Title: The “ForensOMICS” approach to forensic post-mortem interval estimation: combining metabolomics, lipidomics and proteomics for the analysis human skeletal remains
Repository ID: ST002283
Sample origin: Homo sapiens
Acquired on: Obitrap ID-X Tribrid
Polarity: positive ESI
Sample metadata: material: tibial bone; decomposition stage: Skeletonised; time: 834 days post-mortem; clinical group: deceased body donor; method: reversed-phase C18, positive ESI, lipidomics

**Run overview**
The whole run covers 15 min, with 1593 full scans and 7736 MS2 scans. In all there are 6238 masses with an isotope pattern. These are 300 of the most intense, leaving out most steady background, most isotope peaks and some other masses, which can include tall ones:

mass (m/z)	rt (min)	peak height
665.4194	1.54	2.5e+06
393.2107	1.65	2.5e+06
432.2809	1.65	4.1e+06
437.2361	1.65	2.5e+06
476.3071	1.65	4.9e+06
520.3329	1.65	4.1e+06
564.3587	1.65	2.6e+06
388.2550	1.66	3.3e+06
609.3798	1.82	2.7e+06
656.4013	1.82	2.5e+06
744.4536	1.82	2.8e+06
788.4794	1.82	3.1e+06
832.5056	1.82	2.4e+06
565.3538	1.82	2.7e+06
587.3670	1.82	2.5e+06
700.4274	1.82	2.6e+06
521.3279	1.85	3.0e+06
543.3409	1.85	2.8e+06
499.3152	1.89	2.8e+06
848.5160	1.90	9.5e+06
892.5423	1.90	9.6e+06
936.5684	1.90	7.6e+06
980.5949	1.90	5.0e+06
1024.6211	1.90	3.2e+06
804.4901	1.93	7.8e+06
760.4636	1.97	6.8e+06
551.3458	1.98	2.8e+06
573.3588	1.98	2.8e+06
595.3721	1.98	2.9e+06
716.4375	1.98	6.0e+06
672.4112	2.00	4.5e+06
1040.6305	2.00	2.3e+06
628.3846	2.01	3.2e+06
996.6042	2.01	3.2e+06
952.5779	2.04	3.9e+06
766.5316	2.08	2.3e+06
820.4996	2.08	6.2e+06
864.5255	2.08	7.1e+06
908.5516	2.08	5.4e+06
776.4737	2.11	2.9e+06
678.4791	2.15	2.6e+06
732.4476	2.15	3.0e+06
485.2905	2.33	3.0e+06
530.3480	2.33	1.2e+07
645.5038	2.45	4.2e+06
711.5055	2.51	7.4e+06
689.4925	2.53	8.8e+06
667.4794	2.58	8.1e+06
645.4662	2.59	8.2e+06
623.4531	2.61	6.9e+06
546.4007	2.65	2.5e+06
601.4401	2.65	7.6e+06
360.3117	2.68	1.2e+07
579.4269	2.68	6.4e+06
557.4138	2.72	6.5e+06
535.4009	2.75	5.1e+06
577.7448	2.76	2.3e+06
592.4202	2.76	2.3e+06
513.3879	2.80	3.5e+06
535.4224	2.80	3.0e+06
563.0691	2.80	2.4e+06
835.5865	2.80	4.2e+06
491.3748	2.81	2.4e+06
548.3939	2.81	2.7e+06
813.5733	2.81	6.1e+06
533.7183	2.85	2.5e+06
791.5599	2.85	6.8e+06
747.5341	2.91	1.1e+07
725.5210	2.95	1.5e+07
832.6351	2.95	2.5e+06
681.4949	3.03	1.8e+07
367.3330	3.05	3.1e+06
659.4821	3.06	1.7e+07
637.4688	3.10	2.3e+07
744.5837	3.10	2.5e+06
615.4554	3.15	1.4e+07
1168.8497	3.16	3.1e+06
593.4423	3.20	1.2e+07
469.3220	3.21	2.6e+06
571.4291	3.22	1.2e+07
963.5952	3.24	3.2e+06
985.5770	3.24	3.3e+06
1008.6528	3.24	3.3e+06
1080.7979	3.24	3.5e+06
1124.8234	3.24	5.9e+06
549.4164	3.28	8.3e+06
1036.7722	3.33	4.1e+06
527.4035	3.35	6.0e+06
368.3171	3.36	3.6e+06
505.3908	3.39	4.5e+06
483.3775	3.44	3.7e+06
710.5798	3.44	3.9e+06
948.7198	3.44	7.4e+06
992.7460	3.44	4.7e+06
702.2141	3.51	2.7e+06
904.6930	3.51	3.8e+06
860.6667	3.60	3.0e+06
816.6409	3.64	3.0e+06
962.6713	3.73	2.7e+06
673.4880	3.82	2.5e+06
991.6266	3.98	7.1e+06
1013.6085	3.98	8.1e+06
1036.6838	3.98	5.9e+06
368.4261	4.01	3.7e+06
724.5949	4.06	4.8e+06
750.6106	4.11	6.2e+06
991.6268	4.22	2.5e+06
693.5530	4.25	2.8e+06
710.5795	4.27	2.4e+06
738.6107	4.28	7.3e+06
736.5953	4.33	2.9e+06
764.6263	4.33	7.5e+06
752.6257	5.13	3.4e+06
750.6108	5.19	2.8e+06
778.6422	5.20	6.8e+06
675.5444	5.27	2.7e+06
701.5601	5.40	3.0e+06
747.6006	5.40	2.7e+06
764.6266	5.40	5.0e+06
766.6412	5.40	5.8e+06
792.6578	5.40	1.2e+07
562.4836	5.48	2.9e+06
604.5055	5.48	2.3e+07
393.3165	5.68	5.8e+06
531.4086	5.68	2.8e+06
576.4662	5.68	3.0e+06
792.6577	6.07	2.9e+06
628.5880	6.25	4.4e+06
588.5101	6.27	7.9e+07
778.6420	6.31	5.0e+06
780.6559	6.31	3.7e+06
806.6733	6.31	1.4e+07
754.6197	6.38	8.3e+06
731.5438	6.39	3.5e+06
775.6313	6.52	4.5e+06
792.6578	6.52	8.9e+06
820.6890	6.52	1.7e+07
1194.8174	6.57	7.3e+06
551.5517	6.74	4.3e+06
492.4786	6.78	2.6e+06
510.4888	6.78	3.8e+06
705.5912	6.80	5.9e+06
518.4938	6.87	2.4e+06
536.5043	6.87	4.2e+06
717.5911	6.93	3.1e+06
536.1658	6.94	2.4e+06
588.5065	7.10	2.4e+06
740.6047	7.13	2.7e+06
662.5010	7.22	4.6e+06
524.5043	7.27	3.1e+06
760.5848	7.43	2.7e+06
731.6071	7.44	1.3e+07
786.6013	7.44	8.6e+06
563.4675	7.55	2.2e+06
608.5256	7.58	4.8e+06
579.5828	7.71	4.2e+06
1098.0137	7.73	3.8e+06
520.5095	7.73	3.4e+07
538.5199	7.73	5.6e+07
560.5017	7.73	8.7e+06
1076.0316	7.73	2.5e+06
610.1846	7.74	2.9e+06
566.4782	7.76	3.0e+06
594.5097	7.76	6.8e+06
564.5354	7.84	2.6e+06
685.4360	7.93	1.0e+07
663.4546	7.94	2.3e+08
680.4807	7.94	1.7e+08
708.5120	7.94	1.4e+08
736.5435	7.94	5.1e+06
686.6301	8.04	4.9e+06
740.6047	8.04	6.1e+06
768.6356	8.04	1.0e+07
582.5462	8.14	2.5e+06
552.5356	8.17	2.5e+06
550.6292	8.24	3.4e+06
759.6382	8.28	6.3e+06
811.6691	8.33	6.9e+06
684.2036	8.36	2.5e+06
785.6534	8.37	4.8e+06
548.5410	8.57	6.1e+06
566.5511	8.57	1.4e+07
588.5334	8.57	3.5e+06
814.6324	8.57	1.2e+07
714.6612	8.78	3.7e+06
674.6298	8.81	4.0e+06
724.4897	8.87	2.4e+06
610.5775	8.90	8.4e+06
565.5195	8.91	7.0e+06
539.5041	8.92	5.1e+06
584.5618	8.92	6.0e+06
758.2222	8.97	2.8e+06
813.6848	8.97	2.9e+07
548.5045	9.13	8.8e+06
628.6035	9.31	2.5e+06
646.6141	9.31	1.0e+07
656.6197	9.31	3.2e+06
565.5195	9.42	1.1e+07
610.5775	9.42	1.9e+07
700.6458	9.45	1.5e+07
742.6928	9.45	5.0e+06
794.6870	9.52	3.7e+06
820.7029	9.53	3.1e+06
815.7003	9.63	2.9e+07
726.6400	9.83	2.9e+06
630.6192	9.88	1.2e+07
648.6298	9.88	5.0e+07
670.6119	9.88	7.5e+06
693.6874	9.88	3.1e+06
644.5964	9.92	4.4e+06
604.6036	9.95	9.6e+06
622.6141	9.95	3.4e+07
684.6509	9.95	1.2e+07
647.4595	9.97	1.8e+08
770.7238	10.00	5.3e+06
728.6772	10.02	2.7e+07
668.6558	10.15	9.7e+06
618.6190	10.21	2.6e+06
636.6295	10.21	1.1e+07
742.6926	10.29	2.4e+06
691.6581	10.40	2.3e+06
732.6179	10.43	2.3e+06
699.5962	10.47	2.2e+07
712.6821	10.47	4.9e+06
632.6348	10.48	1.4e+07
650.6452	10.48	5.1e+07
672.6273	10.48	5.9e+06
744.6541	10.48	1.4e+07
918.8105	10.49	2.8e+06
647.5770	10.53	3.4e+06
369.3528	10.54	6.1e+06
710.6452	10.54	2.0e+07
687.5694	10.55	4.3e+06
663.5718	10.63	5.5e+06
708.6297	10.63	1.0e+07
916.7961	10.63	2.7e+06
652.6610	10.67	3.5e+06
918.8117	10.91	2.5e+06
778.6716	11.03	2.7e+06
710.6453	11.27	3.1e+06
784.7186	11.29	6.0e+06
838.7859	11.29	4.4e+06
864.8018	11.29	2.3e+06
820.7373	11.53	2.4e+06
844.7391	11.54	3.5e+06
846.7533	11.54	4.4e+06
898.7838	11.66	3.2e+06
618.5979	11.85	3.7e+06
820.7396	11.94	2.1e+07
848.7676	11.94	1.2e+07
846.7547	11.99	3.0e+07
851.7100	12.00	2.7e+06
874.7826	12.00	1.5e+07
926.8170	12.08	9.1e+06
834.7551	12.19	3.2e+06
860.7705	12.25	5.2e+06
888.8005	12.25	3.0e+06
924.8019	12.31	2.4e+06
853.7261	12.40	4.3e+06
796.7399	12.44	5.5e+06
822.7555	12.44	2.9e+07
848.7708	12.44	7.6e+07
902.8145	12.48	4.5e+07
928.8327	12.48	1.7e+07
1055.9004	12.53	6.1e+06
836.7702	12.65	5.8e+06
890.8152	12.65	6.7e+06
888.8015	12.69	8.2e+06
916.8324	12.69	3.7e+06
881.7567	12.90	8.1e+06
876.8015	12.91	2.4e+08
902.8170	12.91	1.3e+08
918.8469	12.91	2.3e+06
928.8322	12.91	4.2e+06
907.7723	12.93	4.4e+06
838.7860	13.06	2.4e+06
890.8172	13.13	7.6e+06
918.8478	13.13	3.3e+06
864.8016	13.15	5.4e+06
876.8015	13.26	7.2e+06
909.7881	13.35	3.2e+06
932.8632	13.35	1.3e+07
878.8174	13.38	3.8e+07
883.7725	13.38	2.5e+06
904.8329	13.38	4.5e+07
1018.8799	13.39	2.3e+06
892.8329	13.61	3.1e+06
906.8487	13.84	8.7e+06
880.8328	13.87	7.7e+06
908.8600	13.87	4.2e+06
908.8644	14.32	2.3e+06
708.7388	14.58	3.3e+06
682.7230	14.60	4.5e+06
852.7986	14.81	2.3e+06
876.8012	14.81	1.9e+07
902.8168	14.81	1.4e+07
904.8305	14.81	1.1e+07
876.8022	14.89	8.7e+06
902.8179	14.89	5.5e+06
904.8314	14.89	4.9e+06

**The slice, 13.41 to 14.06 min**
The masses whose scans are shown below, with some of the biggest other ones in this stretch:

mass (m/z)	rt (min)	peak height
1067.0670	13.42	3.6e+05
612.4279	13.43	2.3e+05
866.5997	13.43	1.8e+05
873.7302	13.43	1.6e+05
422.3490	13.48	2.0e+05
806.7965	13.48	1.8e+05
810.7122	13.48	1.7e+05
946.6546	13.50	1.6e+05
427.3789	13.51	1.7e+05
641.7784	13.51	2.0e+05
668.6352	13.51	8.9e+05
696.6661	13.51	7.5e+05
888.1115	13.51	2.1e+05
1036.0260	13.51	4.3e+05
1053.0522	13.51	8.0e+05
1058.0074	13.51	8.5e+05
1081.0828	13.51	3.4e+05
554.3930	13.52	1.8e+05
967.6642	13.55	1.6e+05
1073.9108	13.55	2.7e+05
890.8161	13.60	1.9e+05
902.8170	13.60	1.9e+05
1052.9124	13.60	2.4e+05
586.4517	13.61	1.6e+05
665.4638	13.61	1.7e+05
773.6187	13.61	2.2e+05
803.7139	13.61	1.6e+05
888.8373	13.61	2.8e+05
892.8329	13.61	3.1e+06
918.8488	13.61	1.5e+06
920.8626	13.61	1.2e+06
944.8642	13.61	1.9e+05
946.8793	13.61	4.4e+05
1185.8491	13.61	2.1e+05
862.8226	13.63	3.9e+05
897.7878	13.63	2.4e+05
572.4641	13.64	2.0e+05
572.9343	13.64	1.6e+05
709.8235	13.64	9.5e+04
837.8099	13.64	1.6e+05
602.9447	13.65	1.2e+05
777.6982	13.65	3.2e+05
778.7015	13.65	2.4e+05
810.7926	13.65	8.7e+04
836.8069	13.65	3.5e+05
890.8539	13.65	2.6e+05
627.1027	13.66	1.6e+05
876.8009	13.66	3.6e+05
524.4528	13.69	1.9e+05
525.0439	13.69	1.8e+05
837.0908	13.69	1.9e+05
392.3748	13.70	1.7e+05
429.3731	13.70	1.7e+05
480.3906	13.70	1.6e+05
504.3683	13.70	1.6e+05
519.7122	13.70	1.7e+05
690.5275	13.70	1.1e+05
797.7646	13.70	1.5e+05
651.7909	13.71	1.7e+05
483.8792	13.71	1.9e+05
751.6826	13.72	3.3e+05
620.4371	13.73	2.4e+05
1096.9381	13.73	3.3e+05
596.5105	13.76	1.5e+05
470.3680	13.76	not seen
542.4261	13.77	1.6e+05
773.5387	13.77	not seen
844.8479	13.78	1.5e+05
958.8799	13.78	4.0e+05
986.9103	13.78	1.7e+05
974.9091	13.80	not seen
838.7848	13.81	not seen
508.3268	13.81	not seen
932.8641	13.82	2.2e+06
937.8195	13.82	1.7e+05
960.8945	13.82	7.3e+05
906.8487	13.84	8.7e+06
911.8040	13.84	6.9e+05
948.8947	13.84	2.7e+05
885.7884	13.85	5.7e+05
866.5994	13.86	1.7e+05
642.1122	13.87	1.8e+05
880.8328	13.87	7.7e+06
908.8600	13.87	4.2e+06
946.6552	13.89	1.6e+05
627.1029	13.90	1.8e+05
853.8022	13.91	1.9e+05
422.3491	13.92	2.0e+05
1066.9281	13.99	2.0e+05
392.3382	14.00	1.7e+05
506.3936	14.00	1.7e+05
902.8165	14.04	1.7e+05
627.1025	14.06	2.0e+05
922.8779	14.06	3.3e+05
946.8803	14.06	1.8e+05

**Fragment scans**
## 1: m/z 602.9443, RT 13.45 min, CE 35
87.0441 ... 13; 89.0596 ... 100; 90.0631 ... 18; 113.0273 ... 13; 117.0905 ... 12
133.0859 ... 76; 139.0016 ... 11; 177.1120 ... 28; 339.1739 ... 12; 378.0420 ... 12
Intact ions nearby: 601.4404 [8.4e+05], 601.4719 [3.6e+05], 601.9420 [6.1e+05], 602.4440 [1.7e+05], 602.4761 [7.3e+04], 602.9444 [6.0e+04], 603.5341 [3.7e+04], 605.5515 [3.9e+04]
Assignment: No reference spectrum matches. No confident formula. Small ions: 89.0596 C4H9O2+, 87.0441 C4H7O2+. The spectrum may be mixed.

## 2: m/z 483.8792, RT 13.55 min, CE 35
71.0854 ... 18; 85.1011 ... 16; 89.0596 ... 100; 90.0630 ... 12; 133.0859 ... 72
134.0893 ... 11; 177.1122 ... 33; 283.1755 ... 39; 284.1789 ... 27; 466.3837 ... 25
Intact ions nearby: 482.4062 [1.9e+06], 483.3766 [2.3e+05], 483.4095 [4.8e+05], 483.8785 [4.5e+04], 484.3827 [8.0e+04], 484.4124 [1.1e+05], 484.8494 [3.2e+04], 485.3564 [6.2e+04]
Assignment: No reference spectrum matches. No confident formula. Small ions: 89.0596 C4H9O2+, 85.1011 C6H13+, 71.0854 C5H11+. The spectrum may be mixed.

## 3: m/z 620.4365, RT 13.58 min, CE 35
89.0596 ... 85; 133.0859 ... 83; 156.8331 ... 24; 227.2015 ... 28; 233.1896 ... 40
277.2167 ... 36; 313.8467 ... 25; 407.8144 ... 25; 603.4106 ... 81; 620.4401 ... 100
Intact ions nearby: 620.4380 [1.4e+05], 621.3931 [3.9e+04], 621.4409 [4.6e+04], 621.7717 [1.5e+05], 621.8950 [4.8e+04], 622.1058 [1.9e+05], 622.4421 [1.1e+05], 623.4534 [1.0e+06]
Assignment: C32H62NO10+; most likely C32H58O10 as [M+NH4]+. No structure assigned. Confidence 0.93.
Peak formulas, by exact mass: 89.0596: C4H9O2+; 233.1896: C16H25O+; 277.2167: C18H29O2+; 603.4106: C32H59O10+ (NH3 lost); 620.4401: precursor
Possible structures for C32H58O10 [M+NH4]+ (probability): Igepal CA, CC(C)(C)CC(C)(C)c1ccc(OCCOCCOCCOCCOCCOCCOCCOCCOCCO)cc1: 0.29; CCCCCCCCc1ccc(OCCOCCOCCOCCOCCOCCOCCOCCOCCO)cc1: 0.17; CCCCCCCCc1ccccc1OCCOCCOCCOCCOCCOCCOCCOCCOCCO: 0.03; other: 0.51

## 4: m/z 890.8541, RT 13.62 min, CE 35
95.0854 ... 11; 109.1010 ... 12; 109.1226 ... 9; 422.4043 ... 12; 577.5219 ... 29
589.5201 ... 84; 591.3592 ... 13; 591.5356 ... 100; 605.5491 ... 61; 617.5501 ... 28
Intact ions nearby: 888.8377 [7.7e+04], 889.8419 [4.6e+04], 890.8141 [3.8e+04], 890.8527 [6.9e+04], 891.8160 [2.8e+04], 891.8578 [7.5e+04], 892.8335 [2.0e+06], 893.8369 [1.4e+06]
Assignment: Ion formula probably C57H112NO5+.
Peak formulas, by exact mass: 95.0854: C7H11+; 109.1010: C8H13+; 591.5356: C38H71O4+; 605.5491: C39H73O4+

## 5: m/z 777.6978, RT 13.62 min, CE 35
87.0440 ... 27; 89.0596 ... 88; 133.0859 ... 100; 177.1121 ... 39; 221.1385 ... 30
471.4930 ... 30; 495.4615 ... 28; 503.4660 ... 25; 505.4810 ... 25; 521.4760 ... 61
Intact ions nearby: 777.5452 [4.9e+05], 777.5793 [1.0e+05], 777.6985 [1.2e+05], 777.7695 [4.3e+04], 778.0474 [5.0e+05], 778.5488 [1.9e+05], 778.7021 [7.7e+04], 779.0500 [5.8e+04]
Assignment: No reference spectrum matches. No confident formula. Small ions: 89.0596 C4H9O2+, 87.0440 C4H7O2+. The spectrum may be mixed.

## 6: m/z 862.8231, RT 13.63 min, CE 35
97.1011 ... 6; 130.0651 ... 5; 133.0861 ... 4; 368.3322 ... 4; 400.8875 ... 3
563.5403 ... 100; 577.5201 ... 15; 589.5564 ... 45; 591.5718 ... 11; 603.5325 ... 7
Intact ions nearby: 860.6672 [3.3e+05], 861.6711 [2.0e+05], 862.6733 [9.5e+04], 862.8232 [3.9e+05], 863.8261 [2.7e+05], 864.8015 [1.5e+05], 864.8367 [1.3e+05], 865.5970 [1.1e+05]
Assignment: Ion formula probably C55H108NO5+.
Peak formulas, by exact mass: 97.1011: C7H13+; 563.5403: C37H71O3+; 577.5201: C37H69O4+; 589.5564: C39H73O3+; 591.5718: C39H75O3+

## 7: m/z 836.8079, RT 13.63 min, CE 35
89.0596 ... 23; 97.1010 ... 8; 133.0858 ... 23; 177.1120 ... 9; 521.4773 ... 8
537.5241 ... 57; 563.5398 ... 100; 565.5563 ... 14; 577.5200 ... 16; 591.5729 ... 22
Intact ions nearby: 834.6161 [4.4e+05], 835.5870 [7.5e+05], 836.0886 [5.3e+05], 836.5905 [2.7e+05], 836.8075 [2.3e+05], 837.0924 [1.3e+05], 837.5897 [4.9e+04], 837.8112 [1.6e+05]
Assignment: C53H106NO5+; most likely C53H102O5 as [M+NH4]+. No structure assigned. Confidence 1.00. Class: Glycerolipids.
Peak formulas, by exact mass: 97.1010: C7H13+; 537.5241: C35H69O3+; 563.5398: C37H71O3+; 565.5563: C37H73O3+; 591.5729: C39H75O3+

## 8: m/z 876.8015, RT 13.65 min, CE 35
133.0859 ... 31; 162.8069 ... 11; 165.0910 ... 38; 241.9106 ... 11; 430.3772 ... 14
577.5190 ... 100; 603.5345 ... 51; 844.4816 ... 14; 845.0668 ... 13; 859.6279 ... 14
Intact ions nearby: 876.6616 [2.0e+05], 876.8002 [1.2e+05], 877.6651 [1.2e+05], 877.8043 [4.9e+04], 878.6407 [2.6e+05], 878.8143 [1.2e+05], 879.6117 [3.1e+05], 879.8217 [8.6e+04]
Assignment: Ion formula probably C55H106NO6+.
Peak formulas, by exact mass: 165.0910: C10H13O2+; 577.5190: C37H69O4+; 603.5345: C39H71O4+

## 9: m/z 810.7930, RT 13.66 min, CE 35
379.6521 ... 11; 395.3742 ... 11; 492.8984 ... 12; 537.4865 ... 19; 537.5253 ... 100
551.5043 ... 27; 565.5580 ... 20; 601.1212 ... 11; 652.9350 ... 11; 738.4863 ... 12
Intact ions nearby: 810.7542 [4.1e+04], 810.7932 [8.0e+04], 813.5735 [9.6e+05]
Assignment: C51H104NO5+; most likely C51H100O5 as [M+NH4]+. No structure assigned.

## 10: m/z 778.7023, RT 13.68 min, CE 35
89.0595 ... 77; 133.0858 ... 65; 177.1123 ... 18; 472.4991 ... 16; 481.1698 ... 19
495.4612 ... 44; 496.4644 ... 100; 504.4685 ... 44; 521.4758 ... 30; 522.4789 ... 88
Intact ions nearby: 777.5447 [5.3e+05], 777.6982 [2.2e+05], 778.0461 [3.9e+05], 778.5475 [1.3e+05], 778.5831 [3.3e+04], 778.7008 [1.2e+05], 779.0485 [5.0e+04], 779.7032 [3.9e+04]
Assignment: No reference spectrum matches. No confident formula. Small ions: 89.0595 C4H9O2+. The spectrum may be mixed.

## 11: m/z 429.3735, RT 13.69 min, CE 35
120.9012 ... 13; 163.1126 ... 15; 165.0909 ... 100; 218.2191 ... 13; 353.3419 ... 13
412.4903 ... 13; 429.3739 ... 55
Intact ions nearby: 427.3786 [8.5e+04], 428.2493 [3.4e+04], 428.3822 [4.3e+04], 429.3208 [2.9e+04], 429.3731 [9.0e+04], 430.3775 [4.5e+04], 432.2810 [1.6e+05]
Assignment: Ion formula probably C29H49O2+. Possibly formed in the source. Confidence 0.61.
Peak formulas, by exact mass: 163.1126: C11H15O+; 165.0909: C10H13O2+; 353.3419: C23H45O2+ (C6H4 lost); 429.3739: precursor

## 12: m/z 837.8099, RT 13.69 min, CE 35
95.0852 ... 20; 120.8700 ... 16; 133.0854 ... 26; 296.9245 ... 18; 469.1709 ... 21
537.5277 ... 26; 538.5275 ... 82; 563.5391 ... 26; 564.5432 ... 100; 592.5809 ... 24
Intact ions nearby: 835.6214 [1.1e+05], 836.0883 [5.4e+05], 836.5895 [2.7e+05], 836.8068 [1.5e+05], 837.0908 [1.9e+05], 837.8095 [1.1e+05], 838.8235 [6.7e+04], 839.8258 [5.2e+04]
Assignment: Ion formula probably C53H106NO5+. The selected precursor is its M+1 isotope peak.

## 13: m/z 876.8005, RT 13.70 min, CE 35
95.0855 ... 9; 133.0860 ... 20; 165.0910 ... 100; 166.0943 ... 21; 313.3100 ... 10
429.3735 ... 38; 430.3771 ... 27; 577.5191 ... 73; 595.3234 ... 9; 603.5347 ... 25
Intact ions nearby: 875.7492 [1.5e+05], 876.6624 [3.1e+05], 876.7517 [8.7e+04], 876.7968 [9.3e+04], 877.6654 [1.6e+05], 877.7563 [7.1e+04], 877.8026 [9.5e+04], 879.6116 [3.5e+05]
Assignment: C55H106NO6+; most likely C55H102O6 as [M+NH4]+. No structure assigned. Confidence 0.93. Class: Glycerolipids.
Peak formulas, by exact mass: 95.0855: C7H11+; 165.0910: C10H13O2+; 313.3100: C20H41O2+; 429.3735: C29H49O2+; 577.5191: C37H69O4+; 603.5347: C39H71O4+

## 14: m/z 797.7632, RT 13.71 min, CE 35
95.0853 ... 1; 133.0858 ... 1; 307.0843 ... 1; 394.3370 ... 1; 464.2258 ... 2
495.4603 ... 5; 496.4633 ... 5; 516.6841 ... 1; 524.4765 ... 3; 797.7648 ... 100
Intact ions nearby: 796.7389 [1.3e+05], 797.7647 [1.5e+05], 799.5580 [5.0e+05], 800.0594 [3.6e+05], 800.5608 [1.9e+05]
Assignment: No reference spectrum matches. No confident formula. Small ions: 95.0853 C7H11+.

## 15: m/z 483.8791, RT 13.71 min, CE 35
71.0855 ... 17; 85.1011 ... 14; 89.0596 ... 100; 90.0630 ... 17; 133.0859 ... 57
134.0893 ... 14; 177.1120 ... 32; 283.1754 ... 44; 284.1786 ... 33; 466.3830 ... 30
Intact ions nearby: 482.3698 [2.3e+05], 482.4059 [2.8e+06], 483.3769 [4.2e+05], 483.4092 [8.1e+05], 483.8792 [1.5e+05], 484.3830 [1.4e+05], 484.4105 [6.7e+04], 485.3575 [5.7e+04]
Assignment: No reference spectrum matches. No confident formula. Small ions: 89.0596 C4H9O2+, 85.1011 C6H13+, 71.0855 C5H11+. The spectrum may be mixed.

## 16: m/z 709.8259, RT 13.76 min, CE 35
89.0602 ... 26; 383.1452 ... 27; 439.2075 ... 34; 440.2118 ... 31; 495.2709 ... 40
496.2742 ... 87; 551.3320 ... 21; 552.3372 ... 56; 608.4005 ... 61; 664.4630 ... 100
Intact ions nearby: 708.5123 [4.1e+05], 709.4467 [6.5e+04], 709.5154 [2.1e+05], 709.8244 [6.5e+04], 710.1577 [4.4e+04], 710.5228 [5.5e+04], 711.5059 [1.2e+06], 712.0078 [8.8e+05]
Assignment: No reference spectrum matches. No confident formula. Small ions: 89.0602 C4H9O2+. The spectrum may be mixed.

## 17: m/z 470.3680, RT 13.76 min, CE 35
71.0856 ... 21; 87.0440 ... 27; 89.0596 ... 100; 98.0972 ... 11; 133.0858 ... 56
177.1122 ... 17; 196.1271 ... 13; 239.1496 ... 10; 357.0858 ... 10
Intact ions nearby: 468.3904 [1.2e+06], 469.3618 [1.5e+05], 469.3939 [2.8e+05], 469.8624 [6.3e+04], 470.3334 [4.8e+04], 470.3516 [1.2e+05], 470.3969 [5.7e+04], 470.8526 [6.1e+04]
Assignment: Ion formula probably C23H52NO8+. Confidence 0.65.
Peak formulas, by exact mass: 71.0856: C5H11+; 87.0440: C4H7O2+; 89.0596: C4H9O2+; 177.1122: C8H17O4+; 239.1496: C10H23O6+
Possible structures for C23H48O8 [M+NH4]+ (probability): CCCCCCCCCOCCOCCOCCOCCOCCOCCOCCO: 0.29; other: 0.71

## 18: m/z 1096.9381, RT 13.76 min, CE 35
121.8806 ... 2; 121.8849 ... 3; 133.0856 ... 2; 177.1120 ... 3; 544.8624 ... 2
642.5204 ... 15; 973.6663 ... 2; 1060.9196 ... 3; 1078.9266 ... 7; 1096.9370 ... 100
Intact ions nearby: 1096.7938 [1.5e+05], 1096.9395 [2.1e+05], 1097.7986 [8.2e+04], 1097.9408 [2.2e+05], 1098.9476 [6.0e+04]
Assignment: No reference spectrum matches. No confident formula. Neutral losses: H2O to 1078.9266.

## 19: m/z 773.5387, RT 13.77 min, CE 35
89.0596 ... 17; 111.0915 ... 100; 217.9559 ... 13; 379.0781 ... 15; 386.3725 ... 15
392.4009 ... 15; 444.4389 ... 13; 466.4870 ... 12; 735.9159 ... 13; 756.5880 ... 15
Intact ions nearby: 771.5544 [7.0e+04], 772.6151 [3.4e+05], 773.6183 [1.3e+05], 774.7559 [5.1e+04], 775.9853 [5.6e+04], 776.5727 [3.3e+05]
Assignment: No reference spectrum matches. No confident formula. Small ions: 111.0915 C6H11N2+, 89.0596 C4H9O2+.

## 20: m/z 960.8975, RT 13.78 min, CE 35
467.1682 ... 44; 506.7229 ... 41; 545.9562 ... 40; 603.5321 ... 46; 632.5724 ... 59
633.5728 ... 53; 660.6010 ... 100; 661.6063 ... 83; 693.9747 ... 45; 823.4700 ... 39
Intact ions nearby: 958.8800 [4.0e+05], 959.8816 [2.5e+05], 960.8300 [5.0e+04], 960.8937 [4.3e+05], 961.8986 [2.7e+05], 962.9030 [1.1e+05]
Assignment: Composition C61H118NO6+; not identified further.

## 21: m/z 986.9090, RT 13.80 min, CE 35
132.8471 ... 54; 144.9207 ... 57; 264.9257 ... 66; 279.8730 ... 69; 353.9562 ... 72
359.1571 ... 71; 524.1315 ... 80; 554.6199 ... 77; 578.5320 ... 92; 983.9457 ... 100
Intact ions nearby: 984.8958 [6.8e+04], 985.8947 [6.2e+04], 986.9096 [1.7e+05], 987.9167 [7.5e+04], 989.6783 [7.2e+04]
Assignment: Ion formula probably C63H120NO6+. A better scan would help confirm this. Some main peaks are unassigned, so the spectrum may be mixed.

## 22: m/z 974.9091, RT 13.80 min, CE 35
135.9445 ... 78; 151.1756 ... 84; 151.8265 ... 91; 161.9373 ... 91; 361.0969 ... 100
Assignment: Ion formula probably C62H120NO6+. A better scan would help confirm this. Some main peaks are unassigned, so the spectrum may be mixed.

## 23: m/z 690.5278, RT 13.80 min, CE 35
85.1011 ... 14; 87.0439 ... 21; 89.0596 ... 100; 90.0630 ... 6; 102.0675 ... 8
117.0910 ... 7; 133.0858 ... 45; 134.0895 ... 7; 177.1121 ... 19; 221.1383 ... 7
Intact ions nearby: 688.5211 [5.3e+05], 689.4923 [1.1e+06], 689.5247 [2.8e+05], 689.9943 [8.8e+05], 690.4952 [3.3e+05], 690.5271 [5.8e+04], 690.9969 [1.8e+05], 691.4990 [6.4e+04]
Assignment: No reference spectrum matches. No confident formula. Small ions: 117.0910 C6H13O2+, 89.0596 C4H9O2+, 87.0439 C4H7O2+, 85.1011 C6H13+. The spectrum may be mixed.

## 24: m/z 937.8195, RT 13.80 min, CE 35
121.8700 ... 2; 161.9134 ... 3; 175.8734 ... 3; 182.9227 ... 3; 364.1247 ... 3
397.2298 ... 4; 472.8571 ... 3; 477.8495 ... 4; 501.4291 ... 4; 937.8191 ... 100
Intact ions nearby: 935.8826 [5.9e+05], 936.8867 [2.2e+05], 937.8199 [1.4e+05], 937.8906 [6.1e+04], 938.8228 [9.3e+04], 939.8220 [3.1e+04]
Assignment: Ion formula probably C61H109O6+. A better scan would help confirm this.

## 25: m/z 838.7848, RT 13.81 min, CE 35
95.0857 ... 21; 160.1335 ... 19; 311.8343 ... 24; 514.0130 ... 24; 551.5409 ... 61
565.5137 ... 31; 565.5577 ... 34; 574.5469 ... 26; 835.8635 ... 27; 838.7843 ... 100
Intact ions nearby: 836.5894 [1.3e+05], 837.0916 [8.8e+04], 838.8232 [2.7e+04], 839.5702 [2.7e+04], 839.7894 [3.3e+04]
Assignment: Ion formula probably C52H104NO6+.

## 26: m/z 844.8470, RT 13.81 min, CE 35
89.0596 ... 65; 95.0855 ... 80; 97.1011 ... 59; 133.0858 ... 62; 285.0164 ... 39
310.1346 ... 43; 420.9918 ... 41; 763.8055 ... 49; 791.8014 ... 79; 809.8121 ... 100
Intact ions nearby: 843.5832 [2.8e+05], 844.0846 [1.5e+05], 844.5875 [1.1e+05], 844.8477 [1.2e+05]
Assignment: Ion formula probably C56H110NO3+. A better scan would help confirm this. Confidence 0.72.
Peak formulas, by exact mass: 95.0855: C7H11+; 97.1011: C7H13+; 763.8055: C55H103+; 791.8014: C56H103O+ (2 H2O + NH3 lost); 809.8121: C56H105O2+ (H2O + NH3 lost)

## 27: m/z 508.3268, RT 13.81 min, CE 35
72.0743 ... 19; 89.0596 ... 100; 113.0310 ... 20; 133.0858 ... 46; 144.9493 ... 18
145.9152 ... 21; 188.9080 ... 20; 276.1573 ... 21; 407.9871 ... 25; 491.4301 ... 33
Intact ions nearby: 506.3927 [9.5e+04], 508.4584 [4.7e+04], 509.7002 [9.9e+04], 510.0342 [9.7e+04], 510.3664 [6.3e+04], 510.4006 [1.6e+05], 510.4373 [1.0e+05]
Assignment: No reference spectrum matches. No confident formula. Small ions: 89.0596 C4H9O2+.

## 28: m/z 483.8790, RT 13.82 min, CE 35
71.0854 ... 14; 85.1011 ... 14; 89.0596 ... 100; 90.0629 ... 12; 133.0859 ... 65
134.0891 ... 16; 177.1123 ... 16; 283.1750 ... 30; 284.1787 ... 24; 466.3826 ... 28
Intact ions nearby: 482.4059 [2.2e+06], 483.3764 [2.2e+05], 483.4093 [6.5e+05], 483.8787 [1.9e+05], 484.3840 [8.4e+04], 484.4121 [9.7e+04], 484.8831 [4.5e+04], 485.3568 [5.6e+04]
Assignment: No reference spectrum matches. No confident formula. Small ions: 89.0596 C4H9O2+, 85.1011 C6H13+, 71.0854 C5H11+. The spectrum may be mixed.

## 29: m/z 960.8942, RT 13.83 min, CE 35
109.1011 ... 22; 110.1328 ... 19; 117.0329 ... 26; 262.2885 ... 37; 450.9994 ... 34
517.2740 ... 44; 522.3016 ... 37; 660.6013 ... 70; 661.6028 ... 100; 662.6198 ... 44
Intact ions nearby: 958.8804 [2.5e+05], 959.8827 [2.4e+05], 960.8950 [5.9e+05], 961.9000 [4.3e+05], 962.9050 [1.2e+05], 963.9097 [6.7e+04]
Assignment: Ion formula probably C61H118NO6+.

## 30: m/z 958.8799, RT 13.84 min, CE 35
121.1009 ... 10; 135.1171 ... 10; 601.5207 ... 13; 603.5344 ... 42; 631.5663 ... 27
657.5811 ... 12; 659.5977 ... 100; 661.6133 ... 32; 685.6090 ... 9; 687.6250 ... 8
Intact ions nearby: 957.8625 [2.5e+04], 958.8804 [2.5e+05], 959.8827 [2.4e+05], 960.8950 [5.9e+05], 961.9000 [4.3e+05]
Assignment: [M+NH4]+ of TG 58:3, C61H112O6 (rule-based lipid annotation).
Peak formulas, by exact mass: 121.1009: C9H13+; 135.1171: C10H15+; 601.5207: C39H69O4+; 603.5344: C39H71O4+; 631.5663: C41H75O4+; 657.5811: C43H77O4+; 659.5977: C43H79O4+; 661.6133: C43H81O4+

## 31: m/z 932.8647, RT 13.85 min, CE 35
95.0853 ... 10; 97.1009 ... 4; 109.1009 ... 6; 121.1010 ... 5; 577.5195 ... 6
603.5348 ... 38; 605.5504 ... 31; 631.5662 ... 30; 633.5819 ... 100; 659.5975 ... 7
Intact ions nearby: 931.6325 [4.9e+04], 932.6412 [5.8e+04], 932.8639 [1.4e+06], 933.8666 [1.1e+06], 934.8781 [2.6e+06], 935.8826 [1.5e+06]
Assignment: [M+NH4]+ of TG 56:2, C59H110O6 (rule-based lipid annotation).
Peak formulas, by exact mass: 95.0853: C7H11+; 97.1009: C7H13+; 109.1009: C8H13+; 121.1010: C9H13+; 577.5195: C37H69O4+; 603.5348: C39H71O4+; 605.5504: C39H73O4+; 631.5662: C41H75O4+; 633.5819: C41H77O4+; 659.5975: C43H79O4+

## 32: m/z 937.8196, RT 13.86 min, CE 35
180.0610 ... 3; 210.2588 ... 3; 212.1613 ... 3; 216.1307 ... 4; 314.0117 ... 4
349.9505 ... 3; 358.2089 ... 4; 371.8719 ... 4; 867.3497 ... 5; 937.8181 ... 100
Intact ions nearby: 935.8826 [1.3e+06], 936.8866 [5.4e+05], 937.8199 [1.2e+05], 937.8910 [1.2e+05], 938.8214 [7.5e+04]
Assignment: Comes out with scan 31, and together they fit one molecule, C59H110O6, as [M+NH4]+ there and [M+Na]+ here. Going by this scan only: Ion formula probably C61H109O6+. A better scan would help confirm this. The spectrum may be mixed.

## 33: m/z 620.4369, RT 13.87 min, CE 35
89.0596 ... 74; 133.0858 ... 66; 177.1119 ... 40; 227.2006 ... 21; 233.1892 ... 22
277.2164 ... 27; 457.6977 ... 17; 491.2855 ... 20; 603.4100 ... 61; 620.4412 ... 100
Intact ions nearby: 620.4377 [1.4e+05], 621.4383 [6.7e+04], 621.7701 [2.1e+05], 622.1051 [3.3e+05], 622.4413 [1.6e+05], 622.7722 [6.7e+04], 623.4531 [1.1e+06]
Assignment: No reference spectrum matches. No confident formula. Neutral losses: NH3 to 603.4100. Small ions: 89.0596 C4H9O2+.

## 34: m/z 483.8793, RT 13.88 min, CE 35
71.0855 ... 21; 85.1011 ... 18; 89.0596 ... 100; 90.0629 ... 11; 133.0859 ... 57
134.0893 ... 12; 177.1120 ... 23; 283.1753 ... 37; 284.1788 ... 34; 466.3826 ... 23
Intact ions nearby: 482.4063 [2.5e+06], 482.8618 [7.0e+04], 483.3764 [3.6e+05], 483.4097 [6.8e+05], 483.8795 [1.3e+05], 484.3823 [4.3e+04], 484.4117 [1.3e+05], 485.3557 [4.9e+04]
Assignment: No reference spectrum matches. No confident formula. Small ions: 89.0596 C4H9O2+, 85.1011 C6H13+, 71.0855 C5H11+. The spectrum may be mixed.

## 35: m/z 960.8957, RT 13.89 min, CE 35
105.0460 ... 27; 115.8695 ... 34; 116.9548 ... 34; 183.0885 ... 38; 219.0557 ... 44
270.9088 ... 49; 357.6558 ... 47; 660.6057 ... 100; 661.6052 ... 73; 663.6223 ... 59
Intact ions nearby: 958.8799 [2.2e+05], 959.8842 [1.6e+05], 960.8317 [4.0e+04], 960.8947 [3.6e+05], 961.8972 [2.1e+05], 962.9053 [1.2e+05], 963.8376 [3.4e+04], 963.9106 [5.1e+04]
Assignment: Ion formula probably C61H118NO6+.

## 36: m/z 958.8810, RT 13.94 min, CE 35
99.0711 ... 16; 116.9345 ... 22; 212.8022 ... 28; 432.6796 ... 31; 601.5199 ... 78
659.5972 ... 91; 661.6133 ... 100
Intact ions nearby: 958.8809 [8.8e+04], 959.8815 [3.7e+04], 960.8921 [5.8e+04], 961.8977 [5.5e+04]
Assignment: C61H116NO6+; most likely C61H112O6 as [M+NH4]+. No structure assigned. Confidence 0.98. Class: Glycerolipids.
Peak formulas, by exact mass: 601.5199: C39H69O4+; 659.5972: C43H79O4+; 661.6133: C43H81O4+

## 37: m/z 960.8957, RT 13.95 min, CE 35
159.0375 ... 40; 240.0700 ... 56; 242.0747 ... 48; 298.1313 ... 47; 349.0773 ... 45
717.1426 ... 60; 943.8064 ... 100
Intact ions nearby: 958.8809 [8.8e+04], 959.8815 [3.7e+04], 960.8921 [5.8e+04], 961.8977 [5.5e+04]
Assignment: Ion formula probably C61H118NO6+. Some main peaks are unassigned, so the spectrum may be mixed.

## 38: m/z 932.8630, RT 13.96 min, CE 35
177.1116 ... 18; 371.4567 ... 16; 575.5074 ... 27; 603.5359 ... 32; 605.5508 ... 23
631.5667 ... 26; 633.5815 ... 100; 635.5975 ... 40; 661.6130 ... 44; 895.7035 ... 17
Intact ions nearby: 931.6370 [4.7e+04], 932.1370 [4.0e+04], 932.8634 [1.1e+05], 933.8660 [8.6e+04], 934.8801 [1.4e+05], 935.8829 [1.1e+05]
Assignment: [M+NH4]+ of TG 56:2, C59H110O6 (rule-based lipid annotation). Only the total of carbons and double bonds is known.
Peak formulas, by exact mass: 603.5359: C39H71O4+; 605.5508: C39H73O4+; 631.5667: C41H75O4+; 633.5815: C41H77O4+; 635.5975: C41H79O4+; 661.6130: C43H81O4+

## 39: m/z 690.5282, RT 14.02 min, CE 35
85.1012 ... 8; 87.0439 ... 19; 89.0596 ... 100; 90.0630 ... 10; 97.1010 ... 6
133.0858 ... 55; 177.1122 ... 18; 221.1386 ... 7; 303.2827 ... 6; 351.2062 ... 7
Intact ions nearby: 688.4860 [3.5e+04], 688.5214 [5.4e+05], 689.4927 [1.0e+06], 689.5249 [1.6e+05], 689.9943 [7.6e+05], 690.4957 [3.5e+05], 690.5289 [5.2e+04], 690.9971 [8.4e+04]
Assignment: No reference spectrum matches. No confident formula. Small ions: 97.1010 C7H13+, 89.0596 C4H9O2+, 87.0439 C4H7O2+, 85.1012 C6H13+. The spectrum may be mixed.

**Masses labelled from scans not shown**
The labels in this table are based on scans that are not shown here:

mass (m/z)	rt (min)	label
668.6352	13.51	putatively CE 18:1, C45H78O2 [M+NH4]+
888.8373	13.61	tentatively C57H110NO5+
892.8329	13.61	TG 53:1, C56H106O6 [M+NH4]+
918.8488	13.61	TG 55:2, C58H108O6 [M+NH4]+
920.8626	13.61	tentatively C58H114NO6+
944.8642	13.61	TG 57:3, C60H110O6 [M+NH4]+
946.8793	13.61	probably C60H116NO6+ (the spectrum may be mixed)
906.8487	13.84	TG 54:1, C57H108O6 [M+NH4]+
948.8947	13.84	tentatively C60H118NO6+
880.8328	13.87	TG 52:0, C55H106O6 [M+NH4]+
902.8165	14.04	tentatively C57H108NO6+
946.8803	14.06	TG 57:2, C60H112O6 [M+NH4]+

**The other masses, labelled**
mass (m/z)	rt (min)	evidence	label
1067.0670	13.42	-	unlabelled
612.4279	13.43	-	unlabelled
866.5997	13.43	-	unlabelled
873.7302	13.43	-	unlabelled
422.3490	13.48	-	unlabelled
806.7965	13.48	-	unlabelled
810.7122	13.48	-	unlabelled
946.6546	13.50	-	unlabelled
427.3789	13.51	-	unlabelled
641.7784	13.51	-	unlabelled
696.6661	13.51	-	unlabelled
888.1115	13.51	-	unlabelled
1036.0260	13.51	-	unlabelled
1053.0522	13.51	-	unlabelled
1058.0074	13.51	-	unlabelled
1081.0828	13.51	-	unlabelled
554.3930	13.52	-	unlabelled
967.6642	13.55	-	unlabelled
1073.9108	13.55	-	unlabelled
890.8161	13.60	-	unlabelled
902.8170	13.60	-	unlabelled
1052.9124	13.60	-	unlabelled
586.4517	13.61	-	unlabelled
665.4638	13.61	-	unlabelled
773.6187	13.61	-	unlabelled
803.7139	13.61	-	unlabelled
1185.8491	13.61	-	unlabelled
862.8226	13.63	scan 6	tentatively C55H108NO5+
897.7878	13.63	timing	probably [M+Na]+ of the molecule that gives 892.8329 (TG 53:1)
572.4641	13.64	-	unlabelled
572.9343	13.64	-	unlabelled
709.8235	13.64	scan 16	unlabelled
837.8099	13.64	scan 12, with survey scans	probably an isotope peak of 836.8069
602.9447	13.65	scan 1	unlabelled
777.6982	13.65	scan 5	unlabelled
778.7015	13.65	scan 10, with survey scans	probably an isotope peak of 777.6982
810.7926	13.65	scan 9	probably C51H100O5 [M+NH4]+
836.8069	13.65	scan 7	probably C53H102O5 [M+NH4]+
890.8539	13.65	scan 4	tentatively C57H112NO5+
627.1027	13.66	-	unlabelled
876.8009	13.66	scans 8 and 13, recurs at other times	probably C55H102O6 [M+NH4]+ (perhaps background, or a peak's tail)
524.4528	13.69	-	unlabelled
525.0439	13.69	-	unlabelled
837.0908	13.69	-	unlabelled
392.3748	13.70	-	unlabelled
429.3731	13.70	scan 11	tentatively C29H49O2+
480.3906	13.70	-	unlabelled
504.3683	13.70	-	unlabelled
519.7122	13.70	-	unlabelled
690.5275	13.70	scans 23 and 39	unlabelled
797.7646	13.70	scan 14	unlabelled
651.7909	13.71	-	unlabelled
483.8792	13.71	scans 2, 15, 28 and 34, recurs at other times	unlabelled (perhaps background, or a peak's tail)
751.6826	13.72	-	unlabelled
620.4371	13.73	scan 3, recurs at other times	probably C32H58O10 [M+NH4]+ (perhaps background, or a peak's tail)
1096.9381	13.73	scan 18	unlabelled
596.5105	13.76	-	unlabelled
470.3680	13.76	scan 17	tentatively C23H52NO8+ (not in the survey scan, so doubtful)
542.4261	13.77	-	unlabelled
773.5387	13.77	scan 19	unlabelled
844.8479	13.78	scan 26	tentatively C56H110NO3+
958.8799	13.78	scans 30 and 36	TG 58:3, C61H112O6 [M+NH4]+
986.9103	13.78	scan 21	tentatively C63H120NO6+ (the spectrum may be mixed)
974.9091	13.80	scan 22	tentatively C62H120NO6+ (the spectrum may be mixed) (not in the survey scan, so doubtful)
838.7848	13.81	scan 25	tentatively C52H104NO6+ (not in the survey scan, so doubtful)
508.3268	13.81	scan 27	unlabelled
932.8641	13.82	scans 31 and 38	TG 56:2, C59H110O6 [M+NH4]+
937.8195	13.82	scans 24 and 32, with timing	tentatively C61H109O6+, though it may just be [M+Na]+ of the molecule that gives 932.8641 (TG 56:2)
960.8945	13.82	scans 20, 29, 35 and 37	probably C61H118NO6+
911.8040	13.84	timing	probably [M+Na]+ of the molecule that gives 906.8487 (TG 54:1)
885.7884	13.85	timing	probably [M+Na]+ of the molecule that gives 880.8328 (TG 52:0)
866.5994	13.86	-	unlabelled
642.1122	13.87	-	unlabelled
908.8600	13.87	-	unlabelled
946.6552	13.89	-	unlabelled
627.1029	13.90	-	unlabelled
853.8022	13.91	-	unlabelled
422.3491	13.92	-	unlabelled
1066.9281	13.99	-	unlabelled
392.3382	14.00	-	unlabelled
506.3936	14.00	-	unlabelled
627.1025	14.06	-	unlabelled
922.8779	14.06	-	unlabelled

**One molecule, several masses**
- At 13.61 min, 2 masses probably come from one molecule, TG 53:1 (C56H106O6): 892.8329 [M+NH4]+ and 897.7878 [M+Na]+.
- At 13.84 min, 2 masses probably come from one molecule, TG 54:1 (C57H108O6): 906.8487 [M+NH4]+ and 911.8040 [M+Na]+.
- At 13.87 min, 2 masses probably come from one molecule, TG 52:0 (C55H106O6): 880.8328 [M+NH4]+ and 885.7884 [M+Na]+.